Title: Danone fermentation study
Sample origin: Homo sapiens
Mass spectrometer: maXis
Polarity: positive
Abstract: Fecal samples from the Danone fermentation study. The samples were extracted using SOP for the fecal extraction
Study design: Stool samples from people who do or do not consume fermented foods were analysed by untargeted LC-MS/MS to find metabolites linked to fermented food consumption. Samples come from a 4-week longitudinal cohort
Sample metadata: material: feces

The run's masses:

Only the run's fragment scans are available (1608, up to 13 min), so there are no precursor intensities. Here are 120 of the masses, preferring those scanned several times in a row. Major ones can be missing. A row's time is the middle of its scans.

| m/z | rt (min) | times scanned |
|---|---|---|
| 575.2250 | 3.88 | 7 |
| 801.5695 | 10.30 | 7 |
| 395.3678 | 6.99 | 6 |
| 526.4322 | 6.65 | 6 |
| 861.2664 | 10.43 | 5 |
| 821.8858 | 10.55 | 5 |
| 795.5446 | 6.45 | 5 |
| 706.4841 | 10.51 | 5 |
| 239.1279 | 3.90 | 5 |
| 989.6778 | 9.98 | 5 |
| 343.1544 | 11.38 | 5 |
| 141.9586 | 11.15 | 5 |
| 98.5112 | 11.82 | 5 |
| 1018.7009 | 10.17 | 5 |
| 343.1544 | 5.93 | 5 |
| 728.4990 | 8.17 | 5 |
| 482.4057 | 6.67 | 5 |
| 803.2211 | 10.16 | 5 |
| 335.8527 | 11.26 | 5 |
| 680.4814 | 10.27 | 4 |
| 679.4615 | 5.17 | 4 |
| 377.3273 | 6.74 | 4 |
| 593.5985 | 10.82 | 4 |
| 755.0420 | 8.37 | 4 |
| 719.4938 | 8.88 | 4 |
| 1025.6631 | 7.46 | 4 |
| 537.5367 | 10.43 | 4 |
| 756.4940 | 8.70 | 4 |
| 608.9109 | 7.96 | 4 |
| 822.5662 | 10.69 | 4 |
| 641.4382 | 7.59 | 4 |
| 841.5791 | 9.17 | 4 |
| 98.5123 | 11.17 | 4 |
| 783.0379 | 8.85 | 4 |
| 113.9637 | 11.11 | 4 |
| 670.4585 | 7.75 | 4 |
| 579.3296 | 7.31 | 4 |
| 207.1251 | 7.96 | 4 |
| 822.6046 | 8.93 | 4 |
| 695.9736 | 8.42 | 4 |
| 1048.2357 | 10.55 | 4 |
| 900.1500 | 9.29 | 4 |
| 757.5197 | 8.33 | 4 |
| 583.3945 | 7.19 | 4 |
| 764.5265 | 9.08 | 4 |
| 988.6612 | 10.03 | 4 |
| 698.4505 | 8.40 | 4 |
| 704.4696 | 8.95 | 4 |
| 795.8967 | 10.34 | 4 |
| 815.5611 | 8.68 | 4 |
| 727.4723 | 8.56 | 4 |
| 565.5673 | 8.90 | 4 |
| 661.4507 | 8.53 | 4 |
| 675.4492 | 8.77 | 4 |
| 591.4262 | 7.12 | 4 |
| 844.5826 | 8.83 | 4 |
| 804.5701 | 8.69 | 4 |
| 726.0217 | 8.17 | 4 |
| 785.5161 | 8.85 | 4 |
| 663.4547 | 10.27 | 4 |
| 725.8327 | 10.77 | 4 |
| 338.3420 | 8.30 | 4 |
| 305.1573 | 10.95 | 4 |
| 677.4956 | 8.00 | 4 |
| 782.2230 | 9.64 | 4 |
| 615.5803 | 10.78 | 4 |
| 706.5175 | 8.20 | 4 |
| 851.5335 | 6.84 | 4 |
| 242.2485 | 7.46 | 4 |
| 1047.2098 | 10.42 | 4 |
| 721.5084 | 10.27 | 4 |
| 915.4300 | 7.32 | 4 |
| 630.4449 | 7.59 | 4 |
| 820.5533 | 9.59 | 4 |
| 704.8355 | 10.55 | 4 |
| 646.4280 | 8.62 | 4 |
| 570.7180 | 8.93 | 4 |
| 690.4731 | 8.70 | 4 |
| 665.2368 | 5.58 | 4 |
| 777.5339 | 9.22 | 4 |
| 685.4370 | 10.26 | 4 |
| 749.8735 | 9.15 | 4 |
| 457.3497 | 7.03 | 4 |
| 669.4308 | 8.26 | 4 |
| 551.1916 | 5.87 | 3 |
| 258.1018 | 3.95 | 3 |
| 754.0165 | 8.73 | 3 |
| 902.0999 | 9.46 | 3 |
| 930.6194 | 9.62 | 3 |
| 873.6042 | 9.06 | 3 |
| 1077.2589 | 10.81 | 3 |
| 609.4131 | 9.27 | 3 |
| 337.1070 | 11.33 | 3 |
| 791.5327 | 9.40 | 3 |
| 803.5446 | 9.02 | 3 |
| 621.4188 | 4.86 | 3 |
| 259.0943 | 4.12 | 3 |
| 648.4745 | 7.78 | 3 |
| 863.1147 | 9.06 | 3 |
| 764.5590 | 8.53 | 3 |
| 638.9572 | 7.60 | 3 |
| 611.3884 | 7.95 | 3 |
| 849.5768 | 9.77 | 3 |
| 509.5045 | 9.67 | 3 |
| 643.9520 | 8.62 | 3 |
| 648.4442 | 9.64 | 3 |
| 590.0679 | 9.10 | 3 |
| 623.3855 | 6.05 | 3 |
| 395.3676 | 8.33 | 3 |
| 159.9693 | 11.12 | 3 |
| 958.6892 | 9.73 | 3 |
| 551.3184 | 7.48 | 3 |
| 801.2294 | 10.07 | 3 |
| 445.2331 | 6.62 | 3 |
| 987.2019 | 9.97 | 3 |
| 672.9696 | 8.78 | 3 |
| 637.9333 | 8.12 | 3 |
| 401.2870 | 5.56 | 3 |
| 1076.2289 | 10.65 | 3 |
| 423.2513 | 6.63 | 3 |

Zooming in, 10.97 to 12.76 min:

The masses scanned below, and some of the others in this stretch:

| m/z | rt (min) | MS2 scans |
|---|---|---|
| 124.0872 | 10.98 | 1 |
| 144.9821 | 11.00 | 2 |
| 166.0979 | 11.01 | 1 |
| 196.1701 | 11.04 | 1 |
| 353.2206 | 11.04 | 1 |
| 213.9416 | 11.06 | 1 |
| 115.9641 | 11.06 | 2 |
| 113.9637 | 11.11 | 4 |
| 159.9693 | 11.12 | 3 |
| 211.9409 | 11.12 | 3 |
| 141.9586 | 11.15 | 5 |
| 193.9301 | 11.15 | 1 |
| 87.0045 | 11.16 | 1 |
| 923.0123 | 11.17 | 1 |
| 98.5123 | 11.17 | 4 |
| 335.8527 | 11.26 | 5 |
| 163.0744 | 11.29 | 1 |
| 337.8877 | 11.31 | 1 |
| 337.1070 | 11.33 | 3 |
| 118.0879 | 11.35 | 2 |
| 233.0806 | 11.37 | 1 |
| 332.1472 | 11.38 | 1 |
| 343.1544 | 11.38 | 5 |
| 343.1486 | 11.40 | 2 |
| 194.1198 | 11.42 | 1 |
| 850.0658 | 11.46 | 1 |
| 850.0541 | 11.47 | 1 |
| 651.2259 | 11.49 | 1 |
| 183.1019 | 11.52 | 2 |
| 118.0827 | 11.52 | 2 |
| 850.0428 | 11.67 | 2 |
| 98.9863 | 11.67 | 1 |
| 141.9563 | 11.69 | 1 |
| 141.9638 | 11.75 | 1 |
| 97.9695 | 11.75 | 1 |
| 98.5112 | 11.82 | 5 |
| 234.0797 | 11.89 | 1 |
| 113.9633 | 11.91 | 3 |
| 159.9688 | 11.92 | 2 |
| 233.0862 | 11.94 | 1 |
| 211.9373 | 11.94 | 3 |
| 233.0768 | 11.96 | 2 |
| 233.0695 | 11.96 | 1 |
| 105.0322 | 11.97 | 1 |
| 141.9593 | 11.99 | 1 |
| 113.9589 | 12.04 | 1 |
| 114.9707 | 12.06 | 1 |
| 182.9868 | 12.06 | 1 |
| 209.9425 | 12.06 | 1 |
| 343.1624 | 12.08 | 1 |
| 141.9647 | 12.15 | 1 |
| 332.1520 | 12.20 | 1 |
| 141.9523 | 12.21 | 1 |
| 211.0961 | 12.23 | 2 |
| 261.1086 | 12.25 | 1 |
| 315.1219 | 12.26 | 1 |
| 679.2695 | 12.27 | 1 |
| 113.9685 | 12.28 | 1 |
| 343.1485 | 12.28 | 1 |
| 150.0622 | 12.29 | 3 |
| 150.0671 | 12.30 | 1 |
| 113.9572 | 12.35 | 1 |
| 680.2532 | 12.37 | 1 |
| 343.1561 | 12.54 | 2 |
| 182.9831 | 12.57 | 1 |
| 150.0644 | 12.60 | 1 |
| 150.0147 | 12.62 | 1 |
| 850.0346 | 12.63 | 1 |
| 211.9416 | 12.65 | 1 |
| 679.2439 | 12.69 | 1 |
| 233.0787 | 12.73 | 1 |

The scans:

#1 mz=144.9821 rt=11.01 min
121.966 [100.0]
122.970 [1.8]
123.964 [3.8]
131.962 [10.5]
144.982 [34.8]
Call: Reads as inorganic or metal-containing ion.

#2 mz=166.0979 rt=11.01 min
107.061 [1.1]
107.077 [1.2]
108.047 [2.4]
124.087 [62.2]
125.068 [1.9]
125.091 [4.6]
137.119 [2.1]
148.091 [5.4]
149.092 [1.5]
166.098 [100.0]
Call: Ion C8H12N3O+, likely [M+H]+ of C8H11N3O; structure open. This scan alone may not settle the call.
Peak formulas, by exact mass: 124.087 = C6H10N3+ | 166.098 = C8H12N3O+ precursor

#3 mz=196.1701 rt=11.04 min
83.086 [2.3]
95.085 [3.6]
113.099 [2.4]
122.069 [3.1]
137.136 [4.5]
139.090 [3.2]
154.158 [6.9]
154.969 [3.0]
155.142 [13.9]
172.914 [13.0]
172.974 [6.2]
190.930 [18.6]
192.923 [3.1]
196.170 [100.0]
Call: The ion is C12H22NO+. This scan alone may not settle the call.

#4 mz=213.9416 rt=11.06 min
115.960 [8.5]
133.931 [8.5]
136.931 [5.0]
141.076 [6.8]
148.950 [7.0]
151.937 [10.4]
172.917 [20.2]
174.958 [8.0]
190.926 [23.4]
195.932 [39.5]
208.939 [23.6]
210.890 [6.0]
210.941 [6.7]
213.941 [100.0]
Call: Reads as inorganic or metal-containing ion.

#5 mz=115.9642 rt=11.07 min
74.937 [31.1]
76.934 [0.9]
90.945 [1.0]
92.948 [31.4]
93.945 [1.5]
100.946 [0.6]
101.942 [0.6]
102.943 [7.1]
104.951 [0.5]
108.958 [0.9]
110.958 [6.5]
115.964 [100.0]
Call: Reads as inorganic or metal-containing ion.

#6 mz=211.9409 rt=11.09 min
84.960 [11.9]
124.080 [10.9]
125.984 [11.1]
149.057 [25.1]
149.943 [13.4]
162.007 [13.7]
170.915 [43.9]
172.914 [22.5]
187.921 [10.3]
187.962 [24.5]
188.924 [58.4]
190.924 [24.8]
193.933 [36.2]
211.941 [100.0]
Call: Reads as inorganic or metal-containing ion.

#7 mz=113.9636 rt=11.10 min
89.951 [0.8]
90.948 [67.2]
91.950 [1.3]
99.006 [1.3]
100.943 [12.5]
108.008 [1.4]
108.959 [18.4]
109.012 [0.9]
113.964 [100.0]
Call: Reads as inorganic or metal-containing ion.

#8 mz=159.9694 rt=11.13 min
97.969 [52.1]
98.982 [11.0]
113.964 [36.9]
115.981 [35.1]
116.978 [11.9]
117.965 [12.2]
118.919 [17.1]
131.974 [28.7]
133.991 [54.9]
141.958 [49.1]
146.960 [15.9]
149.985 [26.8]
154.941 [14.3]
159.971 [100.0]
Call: Reads as inorganic or metal-containing ion.

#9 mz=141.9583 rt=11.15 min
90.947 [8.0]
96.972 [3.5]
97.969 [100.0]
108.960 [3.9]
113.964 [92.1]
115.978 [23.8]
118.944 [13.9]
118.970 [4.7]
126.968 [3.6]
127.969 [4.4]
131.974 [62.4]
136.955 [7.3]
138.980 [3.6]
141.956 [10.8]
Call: Reads as inorganic or metal-containing ion.

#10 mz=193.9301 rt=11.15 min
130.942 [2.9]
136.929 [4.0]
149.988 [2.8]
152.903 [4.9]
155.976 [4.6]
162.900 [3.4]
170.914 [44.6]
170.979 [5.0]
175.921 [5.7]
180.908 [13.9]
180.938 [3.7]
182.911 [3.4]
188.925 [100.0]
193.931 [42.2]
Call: Reads as inorganic or metal-containing ion.

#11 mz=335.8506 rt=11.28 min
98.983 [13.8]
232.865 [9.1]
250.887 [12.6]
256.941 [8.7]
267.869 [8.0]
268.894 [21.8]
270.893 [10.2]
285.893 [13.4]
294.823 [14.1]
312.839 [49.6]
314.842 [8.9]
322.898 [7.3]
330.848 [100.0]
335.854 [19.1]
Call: Reads as inorganic or metal-containing ion.

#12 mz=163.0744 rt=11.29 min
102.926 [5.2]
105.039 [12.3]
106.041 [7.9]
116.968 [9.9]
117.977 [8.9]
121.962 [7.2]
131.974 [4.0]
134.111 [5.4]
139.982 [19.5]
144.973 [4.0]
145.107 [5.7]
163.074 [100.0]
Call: Ion formula probably C10H11O2+. This scan alone may not settle the call.

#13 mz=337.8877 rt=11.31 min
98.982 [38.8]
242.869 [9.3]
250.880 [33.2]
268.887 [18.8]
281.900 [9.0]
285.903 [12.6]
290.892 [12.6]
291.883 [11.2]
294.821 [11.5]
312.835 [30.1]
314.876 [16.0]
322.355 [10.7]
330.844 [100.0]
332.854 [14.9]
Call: Reads as inorganic or metal-containing ion.

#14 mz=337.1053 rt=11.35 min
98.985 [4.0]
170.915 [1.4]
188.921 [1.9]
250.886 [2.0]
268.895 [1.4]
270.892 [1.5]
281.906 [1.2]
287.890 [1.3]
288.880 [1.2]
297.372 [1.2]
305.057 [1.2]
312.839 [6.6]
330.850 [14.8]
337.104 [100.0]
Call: Ion formula probably C18H18NaO5+. This ion alone may not settle the call.

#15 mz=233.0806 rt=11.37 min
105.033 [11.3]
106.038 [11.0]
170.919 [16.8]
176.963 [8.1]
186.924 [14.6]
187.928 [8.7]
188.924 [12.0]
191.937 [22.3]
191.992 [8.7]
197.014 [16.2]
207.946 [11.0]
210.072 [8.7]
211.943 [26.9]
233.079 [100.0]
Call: Ion formula probably C13H13O4+. This scan alone may not settle the call. Much of the strong signal is not assigned to this ion.

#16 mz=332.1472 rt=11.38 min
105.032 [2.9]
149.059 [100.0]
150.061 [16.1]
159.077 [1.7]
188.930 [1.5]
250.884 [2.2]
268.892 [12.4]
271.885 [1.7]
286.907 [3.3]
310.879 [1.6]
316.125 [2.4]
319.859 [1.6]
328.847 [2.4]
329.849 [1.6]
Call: [M+NH4]+ of C18H18O5, probably Diethylene glycol dibenzoate, O=C(OCCOCCOC(=O)c1ccccc1)c1ccccc1. This scan alone may not settle the call.
Peak formulas, by exact mass: 149.059 = C9H9O2+ (*CCOC(=O)c1ccccc1)
Ranked candidates for C18H18O5 [M+NH4]+: Diethylene glycol dibenzoate, O=C(OCCOCCOC(=O)c1ccccc1)c1ccccc1 (72%) | something else (28%)

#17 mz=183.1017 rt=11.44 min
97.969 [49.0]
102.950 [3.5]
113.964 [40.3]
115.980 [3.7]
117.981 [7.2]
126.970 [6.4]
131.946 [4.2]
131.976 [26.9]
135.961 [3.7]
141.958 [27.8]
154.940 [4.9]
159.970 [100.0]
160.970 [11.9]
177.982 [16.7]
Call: Reads as inorganic or metal-containing ion.

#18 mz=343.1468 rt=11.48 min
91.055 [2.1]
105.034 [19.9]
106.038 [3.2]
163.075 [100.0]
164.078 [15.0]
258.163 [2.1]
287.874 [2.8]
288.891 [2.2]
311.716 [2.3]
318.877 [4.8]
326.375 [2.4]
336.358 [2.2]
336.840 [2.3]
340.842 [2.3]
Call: Ion formula probably C19H23N2O2S+. This scan alone may not settle the call.
Peak formulas, by exact mass: 105.034 = C7H5O+ | 163.075 = C10H11O2+

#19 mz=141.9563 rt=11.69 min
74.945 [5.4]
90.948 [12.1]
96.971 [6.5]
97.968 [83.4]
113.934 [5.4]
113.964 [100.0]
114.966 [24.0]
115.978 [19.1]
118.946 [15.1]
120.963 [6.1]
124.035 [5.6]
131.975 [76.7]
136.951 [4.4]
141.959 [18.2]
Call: Reads as inorganic or metal-containing ion.

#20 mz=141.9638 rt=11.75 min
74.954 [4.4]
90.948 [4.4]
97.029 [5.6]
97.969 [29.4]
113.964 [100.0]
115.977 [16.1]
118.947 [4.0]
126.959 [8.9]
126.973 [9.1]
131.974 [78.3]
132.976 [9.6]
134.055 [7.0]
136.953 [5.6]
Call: Reads as inorganic or metal-containing ion.

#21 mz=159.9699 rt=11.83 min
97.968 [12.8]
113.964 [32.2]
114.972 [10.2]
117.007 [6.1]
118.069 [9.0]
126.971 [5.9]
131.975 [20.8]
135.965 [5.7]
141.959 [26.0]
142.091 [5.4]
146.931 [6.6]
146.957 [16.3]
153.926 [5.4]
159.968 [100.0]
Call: Ion formula probably C4H2NO4S+. This scan alone may not settle the call.
Peak formulas, by exact mass: 97.968 = C3NOS+ | 113.964 = C3NO2S+ | 114.972 = C3HNO2S+• | 131.975 = C3H2NO3S+ | 141.959 = C4NO3S+ | 159.968 = C4H2NO4S+ precursor

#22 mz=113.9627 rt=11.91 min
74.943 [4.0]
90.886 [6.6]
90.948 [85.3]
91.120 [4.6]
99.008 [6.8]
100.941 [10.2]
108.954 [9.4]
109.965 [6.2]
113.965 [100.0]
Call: Reads as inorganic or metal-containing ion.

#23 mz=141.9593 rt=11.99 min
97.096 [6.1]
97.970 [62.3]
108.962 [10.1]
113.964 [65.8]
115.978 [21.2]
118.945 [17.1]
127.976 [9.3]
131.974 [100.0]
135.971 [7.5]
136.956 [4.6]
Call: Reads as inorganic or metal-containing ion.

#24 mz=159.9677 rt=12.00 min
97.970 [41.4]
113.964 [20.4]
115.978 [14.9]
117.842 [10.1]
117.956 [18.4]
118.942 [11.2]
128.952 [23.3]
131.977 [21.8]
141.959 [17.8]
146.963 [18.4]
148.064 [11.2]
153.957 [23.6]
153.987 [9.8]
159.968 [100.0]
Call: Reads as inorganic or metal-containing ion.

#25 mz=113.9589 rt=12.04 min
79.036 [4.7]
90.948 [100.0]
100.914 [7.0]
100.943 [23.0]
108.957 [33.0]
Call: Reads as inorganic or metal-containing ion.

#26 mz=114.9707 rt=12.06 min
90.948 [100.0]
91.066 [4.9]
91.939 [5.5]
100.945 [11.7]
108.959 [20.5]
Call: Reads as inorganic or metal-containing ion.

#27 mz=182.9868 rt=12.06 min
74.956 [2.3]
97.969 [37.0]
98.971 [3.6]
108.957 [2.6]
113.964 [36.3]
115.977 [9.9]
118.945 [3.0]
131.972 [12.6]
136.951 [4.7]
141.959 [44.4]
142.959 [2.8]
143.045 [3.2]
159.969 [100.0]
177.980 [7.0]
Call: Reads as inorganic or metal-containing ion.

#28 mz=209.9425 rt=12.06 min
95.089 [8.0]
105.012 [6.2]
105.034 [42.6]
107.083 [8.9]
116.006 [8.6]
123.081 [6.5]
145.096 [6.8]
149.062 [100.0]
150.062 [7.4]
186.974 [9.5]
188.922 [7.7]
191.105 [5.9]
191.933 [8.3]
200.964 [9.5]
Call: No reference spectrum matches. Formula: undetermined.

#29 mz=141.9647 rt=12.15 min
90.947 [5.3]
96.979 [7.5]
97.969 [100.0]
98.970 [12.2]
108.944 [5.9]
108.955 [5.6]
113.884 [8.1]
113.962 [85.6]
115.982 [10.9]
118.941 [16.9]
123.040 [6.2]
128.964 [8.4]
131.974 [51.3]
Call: Reads as inorganic or metal-containing ion.

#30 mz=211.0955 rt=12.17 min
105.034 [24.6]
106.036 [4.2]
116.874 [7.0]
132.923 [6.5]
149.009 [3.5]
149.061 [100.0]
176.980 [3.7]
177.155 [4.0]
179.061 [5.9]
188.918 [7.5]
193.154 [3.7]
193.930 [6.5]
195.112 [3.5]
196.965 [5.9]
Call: The ion is C11H15O4+. This scan alone may not settle the call.

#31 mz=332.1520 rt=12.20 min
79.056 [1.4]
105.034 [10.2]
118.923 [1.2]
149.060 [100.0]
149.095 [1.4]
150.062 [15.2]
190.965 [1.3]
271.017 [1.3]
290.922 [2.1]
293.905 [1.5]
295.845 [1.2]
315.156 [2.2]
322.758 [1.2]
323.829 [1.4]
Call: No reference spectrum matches. Tentative formulas, best first: C15H26NO5S+ 0.14.

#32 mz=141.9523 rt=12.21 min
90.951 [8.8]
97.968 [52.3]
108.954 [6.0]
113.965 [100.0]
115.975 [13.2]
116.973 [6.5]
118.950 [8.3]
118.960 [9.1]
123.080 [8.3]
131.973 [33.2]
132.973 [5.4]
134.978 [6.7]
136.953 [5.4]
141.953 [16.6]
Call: Reads as inorganic or metal-containing ion.

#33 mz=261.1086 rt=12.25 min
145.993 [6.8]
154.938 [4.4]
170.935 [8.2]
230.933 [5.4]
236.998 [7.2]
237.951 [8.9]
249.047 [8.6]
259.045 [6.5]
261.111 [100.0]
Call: Ion formula probably C13H18NaO4+. This ion alone may not settle the call.

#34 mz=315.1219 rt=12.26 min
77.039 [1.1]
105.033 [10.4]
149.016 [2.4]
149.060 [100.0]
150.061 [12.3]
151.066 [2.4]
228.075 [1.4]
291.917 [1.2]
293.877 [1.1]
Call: Likely Diethylene glycol dibenzoate, O=C(OCCOCCOC(=O)c1ccccc1)c1ccccc1 or a close isomer (C18H18O5, [M+H]+).
Peak formulas, by exact mass: 105.033 = C7H5O+ | 149.060 = C9H9O2+
Ranked candidates for C18H18O5 [M+H]+: Diethylene glycol dibenzoate, O=C(OCCOCCOC(=O)c1ccccc1)c1ccccc1 (42%) | something else (58%)

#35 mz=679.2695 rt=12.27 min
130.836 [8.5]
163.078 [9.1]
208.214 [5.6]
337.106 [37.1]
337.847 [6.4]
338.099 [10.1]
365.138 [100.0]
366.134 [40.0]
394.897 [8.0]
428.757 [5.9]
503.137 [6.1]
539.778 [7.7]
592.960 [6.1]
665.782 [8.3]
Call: Ion formula probably C35H44NaO12+. This scan alone may not settle the call.
Peak formulas, by exact mass: 337.106 = C20H17O5+ | 338.099 = C16H18O8+• | 365.138 = C22H21O5+

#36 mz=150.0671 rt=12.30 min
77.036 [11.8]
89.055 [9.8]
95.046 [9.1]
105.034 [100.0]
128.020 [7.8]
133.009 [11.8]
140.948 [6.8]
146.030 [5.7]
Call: Ion formula probably C7H8N3O+. This scan alone may not settle the call.

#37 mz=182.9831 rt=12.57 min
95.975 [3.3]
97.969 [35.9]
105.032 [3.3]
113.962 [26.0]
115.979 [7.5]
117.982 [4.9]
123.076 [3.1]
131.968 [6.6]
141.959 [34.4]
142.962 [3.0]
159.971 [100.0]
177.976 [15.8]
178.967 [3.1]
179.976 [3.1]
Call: Reads as inorganic or metal-containing ion.

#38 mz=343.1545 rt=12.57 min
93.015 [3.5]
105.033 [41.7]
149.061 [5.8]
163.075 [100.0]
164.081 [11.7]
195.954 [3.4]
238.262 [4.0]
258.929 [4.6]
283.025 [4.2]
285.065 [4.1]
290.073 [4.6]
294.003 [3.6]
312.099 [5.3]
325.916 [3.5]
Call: Tentatively Di(propylene glycol) dibenzoate, CC(COCC(C)OC(=O)c1ccccc1)OC(=O)c1ccccc1 or a related isomer (C20H22O5, [M+H]+). This scan alone may not settle the call.
Peak formulas, by exact mass: 105.033 = C7H5O+ | 163.075 = C10H11O2+
Ranked candidates for C20H22O5 [M+H]+: Di(propylene glycol) dibenzoate, CC(COCC(C)OC(=O)c1ccccc1)OC(=O)c1ccccc1 (46%) | 2-(2-benzoyloxypropoxy)propyl benzoate, CC(COC(=O)c1ccccc1)OCC(C)OC(=O)c1ccccc1 (6%) | 3-(3-benzoyloxypropoxy)propyl benzoate, O=C(OCCCOCCCOC(=O)c1ccccc1)c1ccccc1 (5%) | something else (43%)

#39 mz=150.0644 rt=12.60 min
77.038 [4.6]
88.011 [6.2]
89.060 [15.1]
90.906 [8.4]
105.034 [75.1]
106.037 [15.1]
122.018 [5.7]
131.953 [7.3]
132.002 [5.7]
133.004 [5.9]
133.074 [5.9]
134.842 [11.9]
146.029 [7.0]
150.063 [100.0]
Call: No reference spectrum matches. Formula: undetermined. By mass alone: 89.060 C4H9O2+, 77.038 C6H5+. Commonly read as 89.060 (polyethylene glycol unit), though other structures fit.

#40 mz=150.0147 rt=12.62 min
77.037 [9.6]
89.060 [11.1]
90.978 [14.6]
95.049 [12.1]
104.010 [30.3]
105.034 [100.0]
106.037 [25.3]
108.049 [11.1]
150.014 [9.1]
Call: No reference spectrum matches. Formula: undetermined. Losses from the precursor: CH2O2 to 104.010.

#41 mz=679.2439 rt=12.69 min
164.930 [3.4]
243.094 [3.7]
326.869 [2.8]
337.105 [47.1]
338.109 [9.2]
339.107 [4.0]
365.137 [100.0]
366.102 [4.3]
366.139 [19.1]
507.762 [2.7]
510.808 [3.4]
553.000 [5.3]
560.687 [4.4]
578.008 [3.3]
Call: Ion formula probably C35H35N8O5S+. This scan alone may not settle the call.
Ranked candidates for C35H34N8O5S [M+H]+: [C-]#[N+]C(=Cc1cc2c(s1)-c1ccc(N(C)CCOC(=O)NCc3ccc(COc4nc(N)nc5nc[nH]c45)cc3)cc1C2(C)C)C(=O)OC (19%) | COC(=O)C(C#N)=Cc1cc2c(s1)-c1ccc(N(C)CCOC(=O)NCc3ccc(COc4nc(N)nc5nc[nH]c45)cc3)cc1C2(C)C (7%) | something else (74%)

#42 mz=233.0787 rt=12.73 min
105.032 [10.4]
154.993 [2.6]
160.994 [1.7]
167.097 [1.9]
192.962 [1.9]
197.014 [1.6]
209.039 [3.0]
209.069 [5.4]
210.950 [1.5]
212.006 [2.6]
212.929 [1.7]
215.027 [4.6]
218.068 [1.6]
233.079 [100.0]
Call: Ion formula probably C11H14NaO4+. This scan alone may not settle the call.

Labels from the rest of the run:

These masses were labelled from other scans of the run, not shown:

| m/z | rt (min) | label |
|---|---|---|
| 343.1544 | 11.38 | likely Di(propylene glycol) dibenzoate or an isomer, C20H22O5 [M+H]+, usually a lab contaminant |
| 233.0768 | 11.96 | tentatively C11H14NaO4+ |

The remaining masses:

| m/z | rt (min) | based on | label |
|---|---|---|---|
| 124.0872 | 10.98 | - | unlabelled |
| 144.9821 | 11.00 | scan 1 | probably an inorganic or metal-containing ion |
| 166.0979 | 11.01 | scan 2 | probably C8H11N3O [M+H]+ |
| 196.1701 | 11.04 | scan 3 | probably C12H22NO+ |
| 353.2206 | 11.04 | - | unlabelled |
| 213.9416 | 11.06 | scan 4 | probably an inorganic or metal-containing ion |
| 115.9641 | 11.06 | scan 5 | probably an inorganic or metal-containing ion |
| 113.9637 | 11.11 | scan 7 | probably an inorganic or metal-containing ion |
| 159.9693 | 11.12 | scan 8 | probably an inorganic or metal-containing ion |
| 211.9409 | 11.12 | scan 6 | probably an inorganic or metal-containing ion |
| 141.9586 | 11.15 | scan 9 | probably an inorganic or metal-containing ion |
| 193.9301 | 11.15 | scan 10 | probably an inorganic or metal-containing ion |
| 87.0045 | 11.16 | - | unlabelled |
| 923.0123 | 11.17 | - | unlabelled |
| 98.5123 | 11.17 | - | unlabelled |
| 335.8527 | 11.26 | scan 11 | probably an inorganic or metal-containing ion |
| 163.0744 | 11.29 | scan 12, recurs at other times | tentatively C10H11O2+ (perhaps background, or a peak's tail) |
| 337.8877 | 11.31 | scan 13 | probably an inorganic or metal-containing ion |
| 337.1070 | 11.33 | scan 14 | tentatively C18H18NaO5+ |
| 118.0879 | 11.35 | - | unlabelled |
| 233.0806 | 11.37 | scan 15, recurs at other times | tentatively C13H13O4+ (the spectrum may be mixed) (perhaps background, or a peak's tail) |
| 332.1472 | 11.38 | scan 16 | likely Diethylene glycol dibenzoate, C18H18O5 [M+NH4]+, usually a lab contaminant |
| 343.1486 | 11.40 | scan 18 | tentatively C19H23N2O2S+ |
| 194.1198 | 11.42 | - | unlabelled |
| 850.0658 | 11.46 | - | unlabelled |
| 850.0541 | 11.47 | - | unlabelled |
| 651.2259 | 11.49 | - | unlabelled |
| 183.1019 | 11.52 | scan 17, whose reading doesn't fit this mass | unlabelled |
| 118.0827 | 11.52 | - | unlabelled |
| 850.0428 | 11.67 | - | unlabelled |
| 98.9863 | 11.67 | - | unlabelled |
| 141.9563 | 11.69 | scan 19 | probably an inorganic or metal-containing ion |
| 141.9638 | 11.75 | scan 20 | probably an inorganic or metal-containing ion |
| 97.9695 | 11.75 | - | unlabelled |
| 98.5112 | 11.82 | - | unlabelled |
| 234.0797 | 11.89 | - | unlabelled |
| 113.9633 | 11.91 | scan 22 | probably an inorganic or metal-containing ion |
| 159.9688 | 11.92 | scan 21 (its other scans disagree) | tentatively C4H2NO4S+ |
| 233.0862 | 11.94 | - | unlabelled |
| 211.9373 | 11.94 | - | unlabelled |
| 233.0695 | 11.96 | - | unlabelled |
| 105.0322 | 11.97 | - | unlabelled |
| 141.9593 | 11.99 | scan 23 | probably an inorganic or metal-containing ion |
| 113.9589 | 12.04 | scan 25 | probably an inorganic or metal-containing ion |
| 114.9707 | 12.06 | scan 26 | probably an inorganic or metal-containing ion |
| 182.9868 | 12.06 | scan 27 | probably an inorganic or metal-containing ion |
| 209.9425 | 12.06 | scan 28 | unlabelled |
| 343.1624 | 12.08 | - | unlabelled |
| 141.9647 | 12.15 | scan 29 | probably an inorganic or metal-containing ion |
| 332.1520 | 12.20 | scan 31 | unlabelled |
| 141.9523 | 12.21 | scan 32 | probably an inorganic or metal-containing ion |
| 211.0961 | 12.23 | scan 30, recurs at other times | probably C11H15O4+ (perhaps background, or a peak's tail) |
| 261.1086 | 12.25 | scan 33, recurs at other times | tentatively C13H18NaO4+ (perhaps background, or a peak's tail) |
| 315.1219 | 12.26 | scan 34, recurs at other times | likely Diethylene glycol dibenzoate or an isomer, C18H18O5 [M+H]+, usually a lab contaminant (perhaps background, or a peak's tail) |
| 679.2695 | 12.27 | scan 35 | tentatively C35H44NaO12+ |
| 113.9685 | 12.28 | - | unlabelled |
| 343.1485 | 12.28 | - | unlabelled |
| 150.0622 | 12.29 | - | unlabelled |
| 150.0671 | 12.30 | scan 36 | tentatively C7H8N3O+ |
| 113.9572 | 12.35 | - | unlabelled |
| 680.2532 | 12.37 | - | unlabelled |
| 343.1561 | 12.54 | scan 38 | tentatively Di(propylene glycol) dibenzoate or an isomer, C20H22O5 [M+H]+, usually a lab contaminant |
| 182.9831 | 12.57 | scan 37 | probably an inorganic or metal-containing ion |
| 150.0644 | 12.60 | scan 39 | unlabelled |
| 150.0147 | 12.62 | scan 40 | unlabelled |
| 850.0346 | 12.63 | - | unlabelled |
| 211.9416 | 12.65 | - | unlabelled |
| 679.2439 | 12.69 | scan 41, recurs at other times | tentatively C35H35N8O5S+ (perhaps background, or a peak's tail) |
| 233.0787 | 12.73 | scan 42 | tentatively C11H14NaO4+ |